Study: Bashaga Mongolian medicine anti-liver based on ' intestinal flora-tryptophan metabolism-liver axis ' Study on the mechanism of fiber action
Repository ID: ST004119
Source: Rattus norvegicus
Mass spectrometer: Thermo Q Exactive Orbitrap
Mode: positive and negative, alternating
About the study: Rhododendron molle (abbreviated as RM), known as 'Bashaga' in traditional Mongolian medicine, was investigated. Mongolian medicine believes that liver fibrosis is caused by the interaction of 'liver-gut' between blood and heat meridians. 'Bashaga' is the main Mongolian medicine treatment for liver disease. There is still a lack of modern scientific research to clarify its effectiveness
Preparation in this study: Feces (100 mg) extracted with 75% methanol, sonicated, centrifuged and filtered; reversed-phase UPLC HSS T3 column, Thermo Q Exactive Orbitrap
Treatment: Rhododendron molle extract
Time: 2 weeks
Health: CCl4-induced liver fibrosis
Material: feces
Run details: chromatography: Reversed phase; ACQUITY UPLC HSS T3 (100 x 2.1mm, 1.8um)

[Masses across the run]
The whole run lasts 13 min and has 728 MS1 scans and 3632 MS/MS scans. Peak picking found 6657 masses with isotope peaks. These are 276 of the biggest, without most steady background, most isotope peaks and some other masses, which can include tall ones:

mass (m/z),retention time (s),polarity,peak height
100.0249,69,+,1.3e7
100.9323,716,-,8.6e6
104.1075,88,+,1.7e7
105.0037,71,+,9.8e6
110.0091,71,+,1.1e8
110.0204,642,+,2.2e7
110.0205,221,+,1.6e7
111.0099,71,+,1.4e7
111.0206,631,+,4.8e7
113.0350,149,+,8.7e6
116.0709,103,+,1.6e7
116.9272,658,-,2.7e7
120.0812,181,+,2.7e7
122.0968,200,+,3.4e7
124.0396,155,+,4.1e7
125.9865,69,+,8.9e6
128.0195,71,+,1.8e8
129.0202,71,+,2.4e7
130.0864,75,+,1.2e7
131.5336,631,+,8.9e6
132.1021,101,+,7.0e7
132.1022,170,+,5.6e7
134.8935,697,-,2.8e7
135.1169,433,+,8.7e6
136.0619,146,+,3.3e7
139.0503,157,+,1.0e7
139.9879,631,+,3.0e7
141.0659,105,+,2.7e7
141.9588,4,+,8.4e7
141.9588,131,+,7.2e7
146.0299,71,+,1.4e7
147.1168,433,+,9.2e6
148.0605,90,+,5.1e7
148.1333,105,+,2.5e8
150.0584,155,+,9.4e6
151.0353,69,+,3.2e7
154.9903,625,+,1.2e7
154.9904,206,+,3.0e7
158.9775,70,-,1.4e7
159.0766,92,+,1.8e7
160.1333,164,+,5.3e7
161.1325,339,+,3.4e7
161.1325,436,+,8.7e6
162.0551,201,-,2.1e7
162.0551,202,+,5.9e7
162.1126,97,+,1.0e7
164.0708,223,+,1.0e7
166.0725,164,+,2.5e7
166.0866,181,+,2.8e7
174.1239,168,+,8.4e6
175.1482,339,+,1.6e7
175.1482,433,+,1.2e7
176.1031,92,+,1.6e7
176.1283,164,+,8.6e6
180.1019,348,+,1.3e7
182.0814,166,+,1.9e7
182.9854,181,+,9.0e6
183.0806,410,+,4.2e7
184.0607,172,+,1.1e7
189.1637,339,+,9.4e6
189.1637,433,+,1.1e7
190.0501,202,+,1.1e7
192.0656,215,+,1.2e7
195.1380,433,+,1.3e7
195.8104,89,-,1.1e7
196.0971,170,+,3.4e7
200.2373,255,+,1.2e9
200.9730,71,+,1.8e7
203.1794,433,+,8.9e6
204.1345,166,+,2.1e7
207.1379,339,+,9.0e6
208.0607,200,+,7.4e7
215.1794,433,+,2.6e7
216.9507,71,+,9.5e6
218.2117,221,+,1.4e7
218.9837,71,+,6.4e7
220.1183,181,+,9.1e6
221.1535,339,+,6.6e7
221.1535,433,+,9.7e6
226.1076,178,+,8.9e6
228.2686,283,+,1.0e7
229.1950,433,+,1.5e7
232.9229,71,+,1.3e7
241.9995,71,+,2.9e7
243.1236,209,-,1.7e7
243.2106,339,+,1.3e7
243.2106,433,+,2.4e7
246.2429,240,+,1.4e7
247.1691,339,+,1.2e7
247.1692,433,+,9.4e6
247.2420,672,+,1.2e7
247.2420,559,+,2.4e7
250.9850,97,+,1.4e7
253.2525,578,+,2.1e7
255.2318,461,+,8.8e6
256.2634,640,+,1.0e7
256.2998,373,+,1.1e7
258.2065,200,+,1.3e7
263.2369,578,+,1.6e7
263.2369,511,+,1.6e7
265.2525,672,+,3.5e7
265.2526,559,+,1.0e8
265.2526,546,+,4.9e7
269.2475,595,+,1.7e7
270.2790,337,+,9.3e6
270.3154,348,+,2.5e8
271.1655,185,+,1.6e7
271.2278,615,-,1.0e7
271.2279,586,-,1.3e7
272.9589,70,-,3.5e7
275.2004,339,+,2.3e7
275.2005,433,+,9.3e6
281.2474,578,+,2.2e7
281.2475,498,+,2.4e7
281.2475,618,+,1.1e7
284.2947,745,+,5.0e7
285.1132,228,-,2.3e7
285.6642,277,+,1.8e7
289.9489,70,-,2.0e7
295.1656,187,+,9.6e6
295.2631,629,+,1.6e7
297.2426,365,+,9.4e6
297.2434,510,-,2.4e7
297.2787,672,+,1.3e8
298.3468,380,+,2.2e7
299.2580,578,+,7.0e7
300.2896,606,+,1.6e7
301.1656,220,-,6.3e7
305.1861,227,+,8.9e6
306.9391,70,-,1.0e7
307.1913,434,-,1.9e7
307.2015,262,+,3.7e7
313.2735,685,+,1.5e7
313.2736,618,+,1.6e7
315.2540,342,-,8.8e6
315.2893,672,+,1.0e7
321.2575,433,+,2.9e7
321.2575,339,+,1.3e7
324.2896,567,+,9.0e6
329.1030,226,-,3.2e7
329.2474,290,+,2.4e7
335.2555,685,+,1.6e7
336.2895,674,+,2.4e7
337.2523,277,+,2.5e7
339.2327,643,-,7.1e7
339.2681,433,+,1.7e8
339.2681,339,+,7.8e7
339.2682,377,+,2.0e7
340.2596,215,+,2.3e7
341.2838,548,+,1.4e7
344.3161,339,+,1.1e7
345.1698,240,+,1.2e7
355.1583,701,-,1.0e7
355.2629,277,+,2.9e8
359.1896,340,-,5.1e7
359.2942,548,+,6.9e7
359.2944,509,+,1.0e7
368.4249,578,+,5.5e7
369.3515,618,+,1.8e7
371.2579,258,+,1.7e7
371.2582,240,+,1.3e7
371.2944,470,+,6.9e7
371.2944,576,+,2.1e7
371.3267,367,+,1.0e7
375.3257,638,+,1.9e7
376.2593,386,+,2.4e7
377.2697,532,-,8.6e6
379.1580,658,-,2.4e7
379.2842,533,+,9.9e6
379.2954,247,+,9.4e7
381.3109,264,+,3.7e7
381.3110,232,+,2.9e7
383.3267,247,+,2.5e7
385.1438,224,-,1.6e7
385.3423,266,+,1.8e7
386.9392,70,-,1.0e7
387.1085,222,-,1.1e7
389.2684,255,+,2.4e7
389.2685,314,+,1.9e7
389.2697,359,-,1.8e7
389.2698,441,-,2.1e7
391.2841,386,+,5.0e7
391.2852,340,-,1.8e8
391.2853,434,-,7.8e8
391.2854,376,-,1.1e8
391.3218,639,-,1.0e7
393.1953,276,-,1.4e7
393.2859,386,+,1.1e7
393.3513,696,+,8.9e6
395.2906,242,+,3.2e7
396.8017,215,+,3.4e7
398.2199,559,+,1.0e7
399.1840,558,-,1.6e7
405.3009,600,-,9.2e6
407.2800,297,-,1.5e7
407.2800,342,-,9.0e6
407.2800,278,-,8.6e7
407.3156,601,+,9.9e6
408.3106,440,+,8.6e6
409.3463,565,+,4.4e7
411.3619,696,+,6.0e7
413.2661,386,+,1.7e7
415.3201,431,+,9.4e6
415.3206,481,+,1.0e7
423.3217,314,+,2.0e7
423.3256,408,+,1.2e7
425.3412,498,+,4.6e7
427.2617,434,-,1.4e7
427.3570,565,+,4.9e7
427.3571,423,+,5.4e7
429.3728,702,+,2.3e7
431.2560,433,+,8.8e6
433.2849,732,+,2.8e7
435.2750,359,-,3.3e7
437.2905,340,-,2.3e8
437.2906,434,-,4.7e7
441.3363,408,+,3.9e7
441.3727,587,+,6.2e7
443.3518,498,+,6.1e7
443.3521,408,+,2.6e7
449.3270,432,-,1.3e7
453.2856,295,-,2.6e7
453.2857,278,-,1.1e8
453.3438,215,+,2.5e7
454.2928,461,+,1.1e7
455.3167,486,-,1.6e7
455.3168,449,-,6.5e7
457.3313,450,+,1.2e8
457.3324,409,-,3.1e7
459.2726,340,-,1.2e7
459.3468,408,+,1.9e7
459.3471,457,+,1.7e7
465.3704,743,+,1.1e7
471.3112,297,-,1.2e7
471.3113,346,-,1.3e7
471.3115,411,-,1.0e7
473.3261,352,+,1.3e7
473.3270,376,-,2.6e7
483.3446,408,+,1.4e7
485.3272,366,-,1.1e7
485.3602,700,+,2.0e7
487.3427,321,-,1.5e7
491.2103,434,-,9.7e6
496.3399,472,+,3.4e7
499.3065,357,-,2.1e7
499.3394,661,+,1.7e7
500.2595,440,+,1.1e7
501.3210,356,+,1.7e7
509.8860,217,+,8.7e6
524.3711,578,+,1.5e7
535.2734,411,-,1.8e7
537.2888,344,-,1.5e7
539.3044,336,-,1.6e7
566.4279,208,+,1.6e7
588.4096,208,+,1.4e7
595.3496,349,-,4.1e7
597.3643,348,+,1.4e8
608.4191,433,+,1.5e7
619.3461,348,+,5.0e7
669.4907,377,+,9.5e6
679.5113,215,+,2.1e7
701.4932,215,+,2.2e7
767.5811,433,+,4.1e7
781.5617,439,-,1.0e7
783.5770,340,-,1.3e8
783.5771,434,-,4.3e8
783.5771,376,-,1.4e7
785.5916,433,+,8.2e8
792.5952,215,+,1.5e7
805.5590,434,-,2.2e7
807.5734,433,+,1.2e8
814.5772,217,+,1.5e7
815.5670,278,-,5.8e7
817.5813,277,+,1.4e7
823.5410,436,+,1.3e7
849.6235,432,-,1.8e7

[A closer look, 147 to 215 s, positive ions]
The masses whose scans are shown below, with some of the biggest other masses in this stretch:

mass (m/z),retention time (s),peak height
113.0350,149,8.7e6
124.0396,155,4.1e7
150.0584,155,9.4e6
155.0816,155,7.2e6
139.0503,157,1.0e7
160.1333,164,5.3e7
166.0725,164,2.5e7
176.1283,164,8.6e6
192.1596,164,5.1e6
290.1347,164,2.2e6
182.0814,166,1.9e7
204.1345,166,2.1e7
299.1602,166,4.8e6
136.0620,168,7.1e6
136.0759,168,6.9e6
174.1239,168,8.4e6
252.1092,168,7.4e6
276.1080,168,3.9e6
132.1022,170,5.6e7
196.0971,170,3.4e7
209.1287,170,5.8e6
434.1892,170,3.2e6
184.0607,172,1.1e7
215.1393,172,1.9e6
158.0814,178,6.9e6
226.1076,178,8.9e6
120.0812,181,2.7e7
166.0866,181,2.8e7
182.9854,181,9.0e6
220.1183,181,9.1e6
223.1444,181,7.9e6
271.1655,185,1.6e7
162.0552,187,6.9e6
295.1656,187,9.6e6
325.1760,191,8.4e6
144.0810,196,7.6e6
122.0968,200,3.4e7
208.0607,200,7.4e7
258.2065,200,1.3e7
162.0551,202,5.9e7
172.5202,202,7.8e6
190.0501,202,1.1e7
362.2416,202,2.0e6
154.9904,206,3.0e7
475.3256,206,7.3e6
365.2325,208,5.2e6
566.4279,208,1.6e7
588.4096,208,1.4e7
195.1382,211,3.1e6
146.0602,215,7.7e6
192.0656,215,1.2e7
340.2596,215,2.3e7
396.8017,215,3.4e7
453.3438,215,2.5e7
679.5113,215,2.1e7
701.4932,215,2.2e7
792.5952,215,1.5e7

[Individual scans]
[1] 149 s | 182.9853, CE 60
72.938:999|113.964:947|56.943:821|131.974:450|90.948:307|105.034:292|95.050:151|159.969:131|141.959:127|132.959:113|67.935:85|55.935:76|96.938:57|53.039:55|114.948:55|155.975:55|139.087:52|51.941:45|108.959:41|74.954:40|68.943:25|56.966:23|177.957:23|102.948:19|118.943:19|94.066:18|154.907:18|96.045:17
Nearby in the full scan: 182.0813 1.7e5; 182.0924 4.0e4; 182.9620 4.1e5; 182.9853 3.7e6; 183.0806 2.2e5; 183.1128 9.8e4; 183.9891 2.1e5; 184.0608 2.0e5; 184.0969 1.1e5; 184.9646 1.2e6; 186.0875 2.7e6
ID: Reads as inorganic or metal-containing ion.

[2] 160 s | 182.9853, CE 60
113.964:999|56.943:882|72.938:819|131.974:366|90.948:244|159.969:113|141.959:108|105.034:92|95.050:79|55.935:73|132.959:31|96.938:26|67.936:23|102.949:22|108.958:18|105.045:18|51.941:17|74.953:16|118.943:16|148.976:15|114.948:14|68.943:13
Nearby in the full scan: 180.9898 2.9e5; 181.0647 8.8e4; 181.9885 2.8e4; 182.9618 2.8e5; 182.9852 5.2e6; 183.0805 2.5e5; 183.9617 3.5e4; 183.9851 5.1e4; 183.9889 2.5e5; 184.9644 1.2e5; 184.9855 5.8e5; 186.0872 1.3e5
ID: Reads as inorganic or metal-containing ion.

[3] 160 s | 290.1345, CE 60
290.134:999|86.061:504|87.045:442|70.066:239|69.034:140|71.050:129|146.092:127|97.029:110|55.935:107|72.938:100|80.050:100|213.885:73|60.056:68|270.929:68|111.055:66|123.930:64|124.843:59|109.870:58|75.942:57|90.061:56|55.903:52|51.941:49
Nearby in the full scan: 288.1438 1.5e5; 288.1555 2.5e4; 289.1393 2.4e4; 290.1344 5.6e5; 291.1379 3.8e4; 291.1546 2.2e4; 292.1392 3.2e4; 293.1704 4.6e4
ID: The ion is C11H20N3O6+. This scan alone may not settle the call.
Peak assignments: 69.034 C4H5O+; 70.066 C4H8N+; 71.050 C4H7O+; 80.050 C5H6N+; 86.061 C4H8NO+; 87.045 C4H7O2+; 97.029 C5H5O2+; 111.055 C5H7N2O+; 146.092 C5H12N3O2+; 290.134 C11H20N3O6+ precursor

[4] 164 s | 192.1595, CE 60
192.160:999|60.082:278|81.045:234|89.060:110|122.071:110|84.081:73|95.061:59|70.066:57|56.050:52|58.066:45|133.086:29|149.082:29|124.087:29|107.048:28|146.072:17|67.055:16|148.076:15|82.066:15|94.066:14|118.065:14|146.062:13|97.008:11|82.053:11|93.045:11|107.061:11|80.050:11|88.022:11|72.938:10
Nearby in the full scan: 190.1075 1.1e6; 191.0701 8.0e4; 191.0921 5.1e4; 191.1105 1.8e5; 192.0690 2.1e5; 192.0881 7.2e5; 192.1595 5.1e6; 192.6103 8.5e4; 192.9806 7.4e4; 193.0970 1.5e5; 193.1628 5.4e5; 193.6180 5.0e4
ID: Likely 2-[2-(2-hydroxyethoxy)ethoxy]ethyl-trimethylazanium, C[N+](C)(C)CCOCCOCCO (C9H22NO3, [M]+).
Peak assignments: 56.050 C3H6N+; 58.066 C3H8N+ dimethyliminium; 60.082 C3H10N+ protonated trimethylamine; 67.055 C5H7+; 70.066 C4H8N+; 82.066 C5H8N+; 84.081 C5H10N+; 89.060 C4H9O2+ (piece *CCOCCO); 94.066 C6H8N+; 133.086 C6H13O3+ (piece *CCOCCOCCO); 192.160 C9H22NO3+ precursor
Structure candidates for C9H22NO3 [M]+, most likely first: 2-[2-(2-hydroxyethoxy)ethoxy]ethyl-trimethylazanium, C[N+](C)(C)CCOCCOCCO: 0.73; something else: 0.27

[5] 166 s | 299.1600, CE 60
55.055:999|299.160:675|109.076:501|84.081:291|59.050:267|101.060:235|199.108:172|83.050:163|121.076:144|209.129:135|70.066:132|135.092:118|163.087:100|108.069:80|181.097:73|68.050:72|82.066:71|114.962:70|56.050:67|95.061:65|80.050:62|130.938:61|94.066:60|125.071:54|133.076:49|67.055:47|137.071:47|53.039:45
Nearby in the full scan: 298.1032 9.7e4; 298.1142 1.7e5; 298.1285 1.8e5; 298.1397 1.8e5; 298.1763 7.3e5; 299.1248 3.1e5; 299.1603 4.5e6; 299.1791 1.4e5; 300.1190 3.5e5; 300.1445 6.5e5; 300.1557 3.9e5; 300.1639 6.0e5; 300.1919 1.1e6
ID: Small ions: 121.076 C7H9N2+, 109.076 C6H9N2+, 101.060 C5H9O2+, 95.061 C5H7N2+, 94.066 C6H8N+, 84.081 C5H10N+, 83.050 C5H7O+, 82.066 C5H8N+, 80.050 C5H6N+. Possible markers: 84.081 (lysine or pipecolate immonium).

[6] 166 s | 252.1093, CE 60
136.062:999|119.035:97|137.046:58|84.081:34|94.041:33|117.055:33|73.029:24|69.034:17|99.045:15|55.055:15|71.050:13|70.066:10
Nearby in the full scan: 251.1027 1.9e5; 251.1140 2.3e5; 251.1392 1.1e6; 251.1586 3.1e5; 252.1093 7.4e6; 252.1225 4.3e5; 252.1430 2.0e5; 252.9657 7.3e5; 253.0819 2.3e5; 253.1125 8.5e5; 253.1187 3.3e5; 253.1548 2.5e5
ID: [M+H]+ of C10H13N5O3; best candidate, uncertain: Deoxyadenosine, Nc1ncnc2c1ncn2C1CC(O)C(CO)O1.
Peak assignments: 119.035 C5H3N4+; 136.062 C5H6N5+; 137.046 C5H5N4O+
Structure candidates for C10H13N5O3 [M+H]+, most likely first: Deoxyadenosine, Nc1ncnc2c1ncn2C1CC(O)C(CO)O1: 0.55; 5'-deoxyadenosine, CC1OC(n2cnc3c(N)ncnc32)C(O)C1O: 0.05; something else: 0.40

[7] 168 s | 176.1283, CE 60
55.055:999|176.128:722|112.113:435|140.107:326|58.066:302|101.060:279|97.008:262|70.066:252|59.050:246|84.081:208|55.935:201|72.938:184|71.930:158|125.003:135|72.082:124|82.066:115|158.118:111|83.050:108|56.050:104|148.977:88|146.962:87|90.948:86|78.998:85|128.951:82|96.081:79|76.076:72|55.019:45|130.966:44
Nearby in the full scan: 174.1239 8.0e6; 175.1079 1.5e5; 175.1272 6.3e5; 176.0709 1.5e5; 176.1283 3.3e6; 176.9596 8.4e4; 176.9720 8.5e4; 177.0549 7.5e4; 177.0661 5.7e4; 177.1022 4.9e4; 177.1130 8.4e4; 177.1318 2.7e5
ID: Likely 5-(2-hydroxypropylamino)pentanoic acid, CC(O)CNCCCCC(=O)O (C8H17NO3, [M+H]+).
Peak assignments: 55.019 C3H3O+; 55.055 C4H7+; 56.050 C3H6N+; 58.066 C3H8N+; 59.050 C3H7O+; 70.066 C4H8N+; 72.082 C4H10N+; 76.076 C3H10NO+; 82.066 C5H8N+; 83.050 C5H7O+; 84.081 C5H10N+ (loss of C3H8O3); 96.081 C6H10N+; 101.060 C5H9O2+ (piece *CCCCC(=O)O); 112.113 C7H14N+ (loss of CH2O2 + H2O); 140.107 C8H14NO+ (loss of 2 H2O); 158.118 C8H16NO2+ (loss of H2O); 176.128 C8H18NO3+ precursor
Structure candidates for C8H17NO3 [M+H]+, most likely first: 5-(2-hydroxypropylamino)pentanoic acid, CC(O)CNCCCCC(=O)O: 0.76; something else: 0.24

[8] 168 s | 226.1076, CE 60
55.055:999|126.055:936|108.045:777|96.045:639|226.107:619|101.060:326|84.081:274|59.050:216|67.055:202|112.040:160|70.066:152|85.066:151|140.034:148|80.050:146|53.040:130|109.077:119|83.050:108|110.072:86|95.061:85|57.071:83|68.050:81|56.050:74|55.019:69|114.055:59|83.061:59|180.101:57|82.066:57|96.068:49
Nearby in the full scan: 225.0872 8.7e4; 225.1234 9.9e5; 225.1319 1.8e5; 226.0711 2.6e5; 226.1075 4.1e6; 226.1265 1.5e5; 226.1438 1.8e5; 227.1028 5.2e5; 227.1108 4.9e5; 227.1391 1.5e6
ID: Precursor loses C6H10O4 to 80.050. Small ions: 140.034 C6H6NO3+, 126.055 C6H8NO2+, 114.055 C5H8NO2+, 112.040 C5H6NO2+, 110.072 C5H8N3+, 109.077 C6H9N2+, 108.045 C6H6NO+, 101.060 C5H9O2+, 96.045 C5H6NO+, 95.061 C5H7N2+, 85.066 C5H9O+, 84.081 C5H10N+, 83.061 C4H7N2+, 83.050 C5H7O+, 82.066 C5H8N+, 80.050 C5H6N+, 70.066 C4H8N+, 68.050 C4H6N+. Possible markers: 84.081 (lysine or pipecolate immonium), 70.066 (proline immonium).

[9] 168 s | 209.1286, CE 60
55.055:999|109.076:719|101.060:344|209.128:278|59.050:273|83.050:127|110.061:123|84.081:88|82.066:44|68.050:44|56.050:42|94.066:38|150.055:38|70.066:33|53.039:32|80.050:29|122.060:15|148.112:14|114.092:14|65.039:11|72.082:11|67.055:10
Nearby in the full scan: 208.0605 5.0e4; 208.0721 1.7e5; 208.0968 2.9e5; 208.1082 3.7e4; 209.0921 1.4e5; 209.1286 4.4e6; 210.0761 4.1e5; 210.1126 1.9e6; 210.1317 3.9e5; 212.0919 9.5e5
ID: Ion formula probably C11H17N2O2+.
Peak assignments: 55.055 C4H7+; 56.050 C3H6N+; 59.050 C3H7O+; 68.050 C4H6N+; 82.066 C5H8N+; 83.050 C5H7O+; 84.081 C5H10N+; 101.060 C5H9O2+; 109.076 C6H9N2+; 110.061 C6H8NO+ (loss of C5H9NO); 209.128 C11H17N2O2+ precursor

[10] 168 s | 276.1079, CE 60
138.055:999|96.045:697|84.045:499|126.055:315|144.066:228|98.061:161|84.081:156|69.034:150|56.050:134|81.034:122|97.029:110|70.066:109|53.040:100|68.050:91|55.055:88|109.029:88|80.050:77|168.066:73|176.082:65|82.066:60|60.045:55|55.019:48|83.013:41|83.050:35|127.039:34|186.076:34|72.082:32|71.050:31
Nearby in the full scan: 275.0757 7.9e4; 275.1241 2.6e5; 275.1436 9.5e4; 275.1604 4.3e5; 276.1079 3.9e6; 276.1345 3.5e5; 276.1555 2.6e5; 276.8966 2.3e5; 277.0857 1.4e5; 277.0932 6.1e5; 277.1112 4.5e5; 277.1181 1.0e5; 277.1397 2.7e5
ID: The ion is C11H18NO7+.
Peak assignments: 53.040 C4H5+; 55.019 C3H3O+; 55.055 C4H7+; 56.050 C3H6N+; 60.045 C2H6NO+; 68.050 C4H6N+; 69.034 C4H5O+; 70.066 C4H8N+; 80.050 C5H6N+; 81.034 C5H5O+; 82.066 C5H8N+; 83.013 C4H3O2+; 84.045 C4H6NO+; 84.081 C5H10N+; 96.045 C5H6NO+; 97.029 C5H5O2+; 98.061 C5H8NO+; 109.029 C6H5O2+; 126.055 C6H8NO2+; 138.055 C7H8NO2+; 144.066 C6H10NO3+; 168.066 C8H10NO3+

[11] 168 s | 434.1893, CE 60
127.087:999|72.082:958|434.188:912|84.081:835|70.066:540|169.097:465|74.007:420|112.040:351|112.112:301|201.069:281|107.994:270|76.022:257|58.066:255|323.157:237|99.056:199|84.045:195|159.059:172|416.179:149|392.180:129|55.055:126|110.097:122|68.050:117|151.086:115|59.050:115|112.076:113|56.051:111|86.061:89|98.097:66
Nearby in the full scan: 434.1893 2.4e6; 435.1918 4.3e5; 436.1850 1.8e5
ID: Precursor loses C2H2O to 392.180. Small ions: 127.087 C6H11N2O+, 112.112 C7H14N+, 112.076 C6H10NO+, 112.040 C5H6NO2+, 110.097 C7H12N+, 99.056 C4H7N2O+, 98.097 C6H12N+, 84.081 C5H10N+, 84.045 C4H6NO+, 72.082 C4H10N+. Possible markers: 84.081 (lysine or pipecolate immonium), 84.045 (glutamate or glutamine fragment). Candidate ion formulas, none certain: C17H32N5O4S2+ 0.19.

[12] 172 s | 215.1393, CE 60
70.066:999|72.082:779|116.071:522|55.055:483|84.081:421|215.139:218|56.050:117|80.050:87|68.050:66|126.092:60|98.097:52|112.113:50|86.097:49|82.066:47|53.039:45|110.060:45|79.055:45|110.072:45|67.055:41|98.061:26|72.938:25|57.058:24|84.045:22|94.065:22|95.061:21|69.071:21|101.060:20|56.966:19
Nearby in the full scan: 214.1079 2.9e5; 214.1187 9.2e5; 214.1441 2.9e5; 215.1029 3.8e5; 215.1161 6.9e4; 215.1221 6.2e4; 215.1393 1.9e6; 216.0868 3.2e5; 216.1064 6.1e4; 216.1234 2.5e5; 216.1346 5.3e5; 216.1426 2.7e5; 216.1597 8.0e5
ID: Tentative: Valylproline (C10H18N2O3, [M+H]+), CC(C)C(N)C(=O)N1CCCC1C(=O)O, or a close isomer. Could also be H-Pro-Val-OH (CC(C)C(NC(=O)C1CCCN1)C(=O)O).
Peak assignments: 55.055 C4H7+; 70.066 C4H8N+; 72.082 C4H10N+; 84.045 C4H6NO+; 84.081 C5H10N+; 86.097 C5H12N+; 116.071 C5H10NO2+ (loss of C5H9NO); 215.139 C10H19N2O3+ precursor

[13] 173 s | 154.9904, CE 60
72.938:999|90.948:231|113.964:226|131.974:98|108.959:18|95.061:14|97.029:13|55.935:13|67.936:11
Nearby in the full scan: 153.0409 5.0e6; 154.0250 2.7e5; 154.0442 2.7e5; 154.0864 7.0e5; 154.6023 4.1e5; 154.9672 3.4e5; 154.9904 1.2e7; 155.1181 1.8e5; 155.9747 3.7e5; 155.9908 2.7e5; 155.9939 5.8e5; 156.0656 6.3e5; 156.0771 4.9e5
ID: Reads as inorganic or metal-containing ion.

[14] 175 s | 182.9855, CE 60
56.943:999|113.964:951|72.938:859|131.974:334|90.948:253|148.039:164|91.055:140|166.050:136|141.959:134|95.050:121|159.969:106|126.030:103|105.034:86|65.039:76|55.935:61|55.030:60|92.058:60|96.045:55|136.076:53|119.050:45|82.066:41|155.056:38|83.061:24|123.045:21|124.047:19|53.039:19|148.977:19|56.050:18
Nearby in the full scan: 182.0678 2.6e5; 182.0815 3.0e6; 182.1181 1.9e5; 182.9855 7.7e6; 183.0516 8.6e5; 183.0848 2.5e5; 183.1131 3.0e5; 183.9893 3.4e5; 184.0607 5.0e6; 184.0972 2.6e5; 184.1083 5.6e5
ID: Reads as inorganic or metal-containing ion.

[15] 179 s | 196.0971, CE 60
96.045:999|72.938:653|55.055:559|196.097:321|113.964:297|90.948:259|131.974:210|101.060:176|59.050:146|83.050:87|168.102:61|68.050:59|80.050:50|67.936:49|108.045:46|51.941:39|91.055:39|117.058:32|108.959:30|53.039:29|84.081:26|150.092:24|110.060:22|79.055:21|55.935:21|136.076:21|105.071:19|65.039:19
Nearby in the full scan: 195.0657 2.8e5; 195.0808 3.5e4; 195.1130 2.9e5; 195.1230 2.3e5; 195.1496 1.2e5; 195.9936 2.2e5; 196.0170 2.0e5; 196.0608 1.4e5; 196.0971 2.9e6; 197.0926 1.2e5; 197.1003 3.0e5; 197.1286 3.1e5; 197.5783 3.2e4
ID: Ion formula probably C10H14NO3+.
Peak assignments: 55.055 C4H7+; 59.050 C3H7O+; 68.050 C4H6N+; 80.050 C5H6N+; 83.050 C5H7O+; 96.045 C5H6NO+; 101.060 C5H9O2+ (loss of C5H5NO); 108.045 C6H6NO+ (loss of C4H8O2); 168.102 C9H14NO2+ (loss of CO); 196.097 C10H14NO3+ precursor

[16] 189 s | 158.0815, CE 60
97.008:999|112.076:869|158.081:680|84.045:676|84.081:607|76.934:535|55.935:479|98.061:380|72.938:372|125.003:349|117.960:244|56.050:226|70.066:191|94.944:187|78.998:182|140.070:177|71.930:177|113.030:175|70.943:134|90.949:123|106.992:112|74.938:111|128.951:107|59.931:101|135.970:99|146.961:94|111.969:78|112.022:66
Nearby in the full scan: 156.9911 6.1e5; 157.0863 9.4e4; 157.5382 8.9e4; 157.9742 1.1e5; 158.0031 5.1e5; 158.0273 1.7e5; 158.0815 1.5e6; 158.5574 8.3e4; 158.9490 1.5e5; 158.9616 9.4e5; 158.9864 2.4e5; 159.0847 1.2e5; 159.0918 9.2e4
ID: The ion is C7H12NO3+. This scan alone may not settle the call. Much of the strong signal is not assigned to this ion.

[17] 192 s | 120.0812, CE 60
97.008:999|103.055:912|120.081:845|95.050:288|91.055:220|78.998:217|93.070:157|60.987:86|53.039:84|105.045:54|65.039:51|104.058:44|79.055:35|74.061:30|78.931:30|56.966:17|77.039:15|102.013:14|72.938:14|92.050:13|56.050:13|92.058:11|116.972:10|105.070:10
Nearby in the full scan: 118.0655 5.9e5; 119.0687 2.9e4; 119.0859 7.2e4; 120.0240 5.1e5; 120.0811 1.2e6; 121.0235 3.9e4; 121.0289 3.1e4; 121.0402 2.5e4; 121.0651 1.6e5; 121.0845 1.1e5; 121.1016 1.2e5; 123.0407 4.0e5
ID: The ion is C8H10N+.

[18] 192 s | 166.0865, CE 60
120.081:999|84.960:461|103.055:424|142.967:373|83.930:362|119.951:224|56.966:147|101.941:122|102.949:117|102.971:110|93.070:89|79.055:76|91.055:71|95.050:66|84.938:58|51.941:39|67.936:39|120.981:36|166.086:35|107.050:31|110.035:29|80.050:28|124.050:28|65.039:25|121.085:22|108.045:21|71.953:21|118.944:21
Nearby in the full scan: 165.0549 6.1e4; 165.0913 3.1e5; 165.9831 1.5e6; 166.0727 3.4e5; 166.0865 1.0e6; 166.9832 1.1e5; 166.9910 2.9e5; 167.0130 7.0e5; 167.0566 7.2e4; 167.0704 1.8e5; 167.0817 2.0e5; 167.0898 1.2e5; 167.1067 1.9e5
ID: The ion is C9H12NO2+. Much of the strong signal is not assigned to this ion. The spectrum may be mixed.

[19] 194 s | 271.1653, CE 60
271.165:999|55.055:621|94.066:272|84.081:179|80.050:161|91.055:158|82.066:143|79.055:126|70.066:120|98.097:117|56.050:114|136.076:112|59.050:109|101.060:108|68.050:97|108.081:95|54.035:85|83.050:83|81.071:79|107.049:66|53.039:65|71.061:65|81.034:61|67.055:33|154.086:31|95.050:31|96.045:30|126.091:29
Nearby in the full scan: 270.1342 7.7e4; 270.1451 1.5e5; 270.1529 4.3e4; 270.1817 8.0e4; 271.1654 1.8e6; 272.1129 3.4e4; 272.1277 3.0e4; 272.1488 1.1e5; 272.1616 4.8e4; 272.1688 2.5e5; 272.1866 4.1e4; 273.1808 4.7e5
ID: Ion formula probably C13H23N2O4+.
Peak assignments: 53.039 C4H5+; 54.035 C3H4N+; 55.055 C4H7+; 56.050 C3H6N+; 59.050 C3H7O+; 67.055 C5H7+; 68.050 C4H6N+; 70.066 C4H8N+; 71.061 C3H7N2+; 79.055 C6H7+; 80.050 C5H6N+; 81.034 C5H5O+; 81.071 C6H9+; 82.066 C5H8N+; 83.050 C5H7O+; 84.081 C5H10N+; 91.055 C7H7+; 94.066 C6H8N+; 95.050 C6H7O+; 96.045 C5H6NO+; 98.097 C6H12N+; 101.060 C5H9O2+; 107.049 C7H7O+; 108.081 C7H10N+; 126.091 C7H12NO+; 136.076 C8H10NO+; 154.086 C8H12NO2+; 271.165 C13H23N2O4+ precursor
Structure candidates for C13H22N2O4 [M+H]+, most likely first: O=C(O)CCCCN=CCC=NCCCCC(=O)O (in silico): 0.20; something else: 0.80

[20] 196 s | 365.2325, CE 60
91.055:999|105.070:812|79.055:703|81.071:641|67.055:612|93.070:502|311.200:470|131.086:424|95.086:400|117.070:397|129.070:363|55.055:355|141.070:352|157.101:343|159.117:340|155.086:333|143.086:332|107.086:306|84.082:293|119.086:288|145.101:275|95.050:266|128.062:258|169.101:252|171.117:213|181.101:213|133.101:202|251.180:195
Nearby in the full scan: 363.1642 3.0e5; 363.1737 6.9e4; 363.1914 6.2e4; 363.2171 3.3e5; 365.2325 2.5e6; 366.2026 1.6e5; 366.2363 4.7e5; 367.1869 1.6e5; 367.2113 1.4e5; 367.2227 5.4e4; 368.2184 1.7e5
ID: Small ions: 159.117 C12H15+, 129.070 C10H9+, 119.086 C9H11+, 117.070 C9H9+, 107.086 C8H11+, 105.070 C8H9+, 95.086 C7H11+, 95.050 C6H7O+, 93.070 C7H9+, 91.055 C7H7+, 84.082 C5H10N+, 81.071 C6H9+, 79.055 C6H7+. Possible markers: 91.055 (benzyl or tropylium), 84.082 (lysine or pipecolate immonium).

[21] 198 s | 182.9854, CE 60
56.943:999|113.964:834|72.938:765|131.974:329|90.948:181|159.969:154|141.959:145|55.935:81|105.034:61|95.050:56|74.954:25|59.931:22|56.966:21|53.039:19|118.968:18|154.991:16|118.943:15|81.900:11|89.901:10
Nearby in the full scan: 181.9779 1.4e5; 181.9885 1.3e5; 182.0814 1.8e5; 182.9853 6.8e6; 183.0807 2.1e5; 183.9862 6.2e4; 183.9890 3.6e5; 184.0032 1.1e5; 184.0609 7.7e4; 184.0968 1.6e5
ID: Reads as inorganic or metal-containing ion.

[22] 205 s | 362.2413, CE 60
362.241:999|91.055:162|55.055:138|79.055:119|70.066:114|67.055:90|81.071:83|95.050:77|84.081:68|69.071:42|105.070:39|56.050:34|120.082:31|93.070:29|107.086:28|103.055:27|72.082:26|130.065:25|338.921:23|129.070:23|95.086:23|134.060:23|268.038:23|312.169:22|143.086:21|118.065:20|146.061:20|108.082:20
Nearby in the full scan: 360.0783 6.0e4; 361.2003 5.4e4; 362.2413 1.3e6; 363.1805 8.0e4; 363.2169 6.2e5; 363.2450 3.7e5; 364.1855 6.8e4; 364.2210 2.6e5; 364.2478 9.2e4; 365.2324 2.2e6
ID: Likely formula C18H33N3O3 ([M+Na]+, ion C18H33N3NaO3+). Another ion of the same compound would help confirm this.
Peak assignments: 55.055 C4H7+; 56.050 C3H6N+; 67.055 C5H7+; 69.071 C5H9+; 70.066 C4H8N+; 72.082 C4H10N+; 79.055 C6H7+; 81.071 C6H9+; 84.081 C5H10N+; 91.055 C7H7+; 93.070 C7H9+; 95.050 C6H7O+; 95.086 C7H11+; 103.055 C8H7+; 105.070 C8H9+; 107.086 C8H11+; 108.082 C7H10N+; 118.065 C8H8N+; 120.082 C8H10N+; 129.070 C10H9+; 130.065 C9H8N+; 134.060 C8H8NO+; 143.086 C11H11+; 146.061 C9H8NO+; 362.241 C18H33N3NaO3+ precursor

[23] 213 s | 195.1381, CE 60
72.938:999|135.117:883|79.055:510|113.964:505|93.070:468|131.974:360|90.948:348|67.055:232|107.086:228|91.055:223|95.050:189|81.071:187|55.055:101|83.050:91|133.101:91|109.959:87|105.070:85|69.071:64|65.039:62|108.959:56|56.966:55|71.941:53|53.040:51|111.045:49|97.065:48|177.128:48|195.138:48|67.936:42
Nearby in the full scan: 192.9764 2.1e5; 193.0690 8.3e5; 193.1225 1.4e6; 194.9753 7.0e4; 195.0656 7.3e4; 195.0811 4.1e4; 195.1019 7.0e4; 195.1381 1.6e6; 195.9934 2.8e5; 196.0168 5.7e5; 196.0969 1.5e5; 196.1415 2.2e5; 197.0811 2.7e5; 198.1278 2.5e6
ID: The ion is C12H19O2+.
Peak assignments: 53.040 C4H5+; 55.055 C4H7+; 65.039 C5H5+; 67.055 C5H7+; 69.071 C5H9+; 79.055 C6H7+; 81.071 C6H9+; 83.050 C5H7O+; 91.055 C7H7+; 93.070 C7H9+; 95.050 C6H7O+; 97.065 C6H9O+ (loss of C6H10O); 105.070 C8H9+ (loss of C4H10O2); 107.086 C8H11+ (loss of C4H8O2); 111.045 C6H7O2+ (loss of C6H12); 133.101 C10H13+ (loss of C2H6O2); 135.117 C10H15+ (loss of C2H4O2); 177.128 C12H17O+ (loss of H2O); 195.138 C12H19O2+ precursor

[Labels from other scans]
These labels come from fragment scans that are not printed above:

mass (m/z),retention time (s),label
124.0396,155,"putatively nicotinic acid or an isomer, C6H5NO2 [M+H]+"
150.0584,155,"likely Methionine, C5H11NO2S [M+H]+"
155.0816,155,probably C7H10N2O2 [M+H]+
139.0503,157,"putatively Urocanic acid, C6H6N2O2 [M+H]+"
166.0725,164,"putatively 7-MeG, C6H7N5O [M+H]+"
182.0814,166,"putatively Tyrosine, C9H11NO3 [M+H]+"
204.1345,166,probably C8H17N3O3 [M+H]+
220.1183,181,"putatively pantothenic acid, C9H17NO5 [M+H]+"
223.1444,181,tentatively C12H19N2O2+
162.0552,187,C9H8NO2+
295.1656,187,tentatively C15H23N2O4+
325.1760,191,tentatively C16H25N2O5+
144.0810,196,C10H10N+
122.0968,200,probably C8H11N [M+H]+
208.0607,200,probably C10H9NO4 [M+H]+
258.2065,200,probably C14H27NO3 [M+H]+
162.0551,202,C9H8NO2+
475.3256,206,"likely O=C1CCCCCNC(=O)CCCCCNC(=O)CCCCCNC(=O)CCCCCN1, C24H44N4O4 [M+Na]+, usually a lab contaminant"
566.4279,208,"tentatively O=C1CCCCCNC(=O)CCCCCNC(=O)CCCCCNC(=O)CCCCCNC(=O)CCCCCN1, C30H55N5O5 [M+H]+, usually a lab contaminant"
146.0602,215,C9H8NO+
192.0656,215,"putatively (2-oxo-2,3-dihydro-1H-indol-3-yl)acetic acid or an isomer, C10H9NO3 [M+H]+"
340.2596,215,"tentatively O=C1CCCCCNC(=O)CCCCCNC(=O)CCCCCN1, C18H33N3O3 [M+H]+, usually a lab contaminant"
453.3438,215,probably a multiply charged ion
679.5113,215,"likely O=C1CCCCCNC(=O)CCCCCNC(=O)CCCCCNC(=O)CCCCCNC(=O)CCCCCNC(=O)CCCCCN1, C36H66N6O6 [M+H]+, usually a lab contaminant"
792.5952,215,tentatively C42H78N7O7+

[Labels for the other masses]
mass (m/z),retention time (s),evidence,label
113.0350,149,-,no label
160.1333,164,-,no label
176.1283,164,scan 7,"likely 5-(2-hydroxypropylamino)pentanoic acid, C8H17NO3 [M+H]+"
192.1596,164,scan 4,"likely 2-[2-(2-hydroxyethoxy)ethoxy]ethyl-trimethylazanium, C9H22NO3 [M]+, usually a lab contaminant"
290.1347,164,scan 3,probably C11H20N3O6+
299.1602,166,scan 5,no label
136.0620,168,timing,probably an in-source fragment of the molecule that gives 252.1092 (tentatively Deoxyadenosine)
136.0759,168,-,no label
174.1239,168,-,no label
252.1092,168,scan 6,"tentatively Deoxyadenosine, C10H13N5O3 [M+H]+"
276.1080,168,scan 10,C11H18NO7+
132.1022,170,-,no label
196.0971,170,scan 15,tentatively C10H14NO3+
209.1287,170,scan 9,tentatively C11H17N2O2+
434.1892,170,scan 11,no label
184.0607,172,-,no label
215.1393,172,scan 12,"tentatively Valylproline or an isomer, C10H18N2O3 [M+H]+"
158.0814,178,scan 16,probably C7H12NO3+ (the spectrum may be mixed)
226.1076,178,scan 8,no label
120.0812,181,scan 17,probably C8H10N+
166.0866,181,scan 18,probably C9H12NO2+ (the spectrum may be mixed)
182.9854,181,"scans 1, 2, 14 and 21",probably an inorganic or metal-containing ion
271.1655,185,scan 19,tentatively C13H23N2O4+
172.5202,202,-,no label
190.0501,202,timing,probably [M+H-H2O]+ of the molecule that gives 208.0607 (C10H9NO4)
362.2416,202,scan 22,probably C18H33N3O3 [M+Na]+
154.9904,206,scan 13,probably an inorganic or metal-containing ion
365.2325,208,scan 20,no label
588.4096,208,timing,"probably [M+Na]+ of the molecule that gives 566.4279 (C30H55N5O5), usually a lab contaminant"
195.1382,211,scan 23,C12H19O2+
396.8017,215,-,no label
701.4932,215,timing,"probably [M+Na]+ of the molecule that gives 679.5113 (C36H66N6O6), usually a lab contaminant"

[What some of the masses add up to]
- At 168 s, 2 masses probably come from one molecule, tentatively Deoxyadenosine (C10H13N5O3): 252.1092 [M+H]+ and 136.0620 fragment.
- At 200 s, 2 masses probably come from one molecule, C10H9NO4: 208.0607 [M+H]+ and 190.0501 [M+H-H2O]+.
- At 208 s, 2 masses probably come from one molecule, tentatively O=C1CCCCCNC(=O)CCCCCNC(=O)CCCCCNC(=O)CCCCCNC(=O)CCCCCN1 (C30H55N5O5), usually a lab contaminant: 566.4279 [M+H]+ and 588.4096 [M+Na]+.
- At 215 s, 2 masses probably come from one molecule, likely O=C1CCCCCNC(=O)CCCCCNC(=O)CCCCCNC(=O)CCCCCNC(=O)CCCCCNC(=O)CCCCCN1 (C36H66N6O6), usually a lab contaminant: 679.5113 [M+H]+ and 701.4932 [M+Na]+.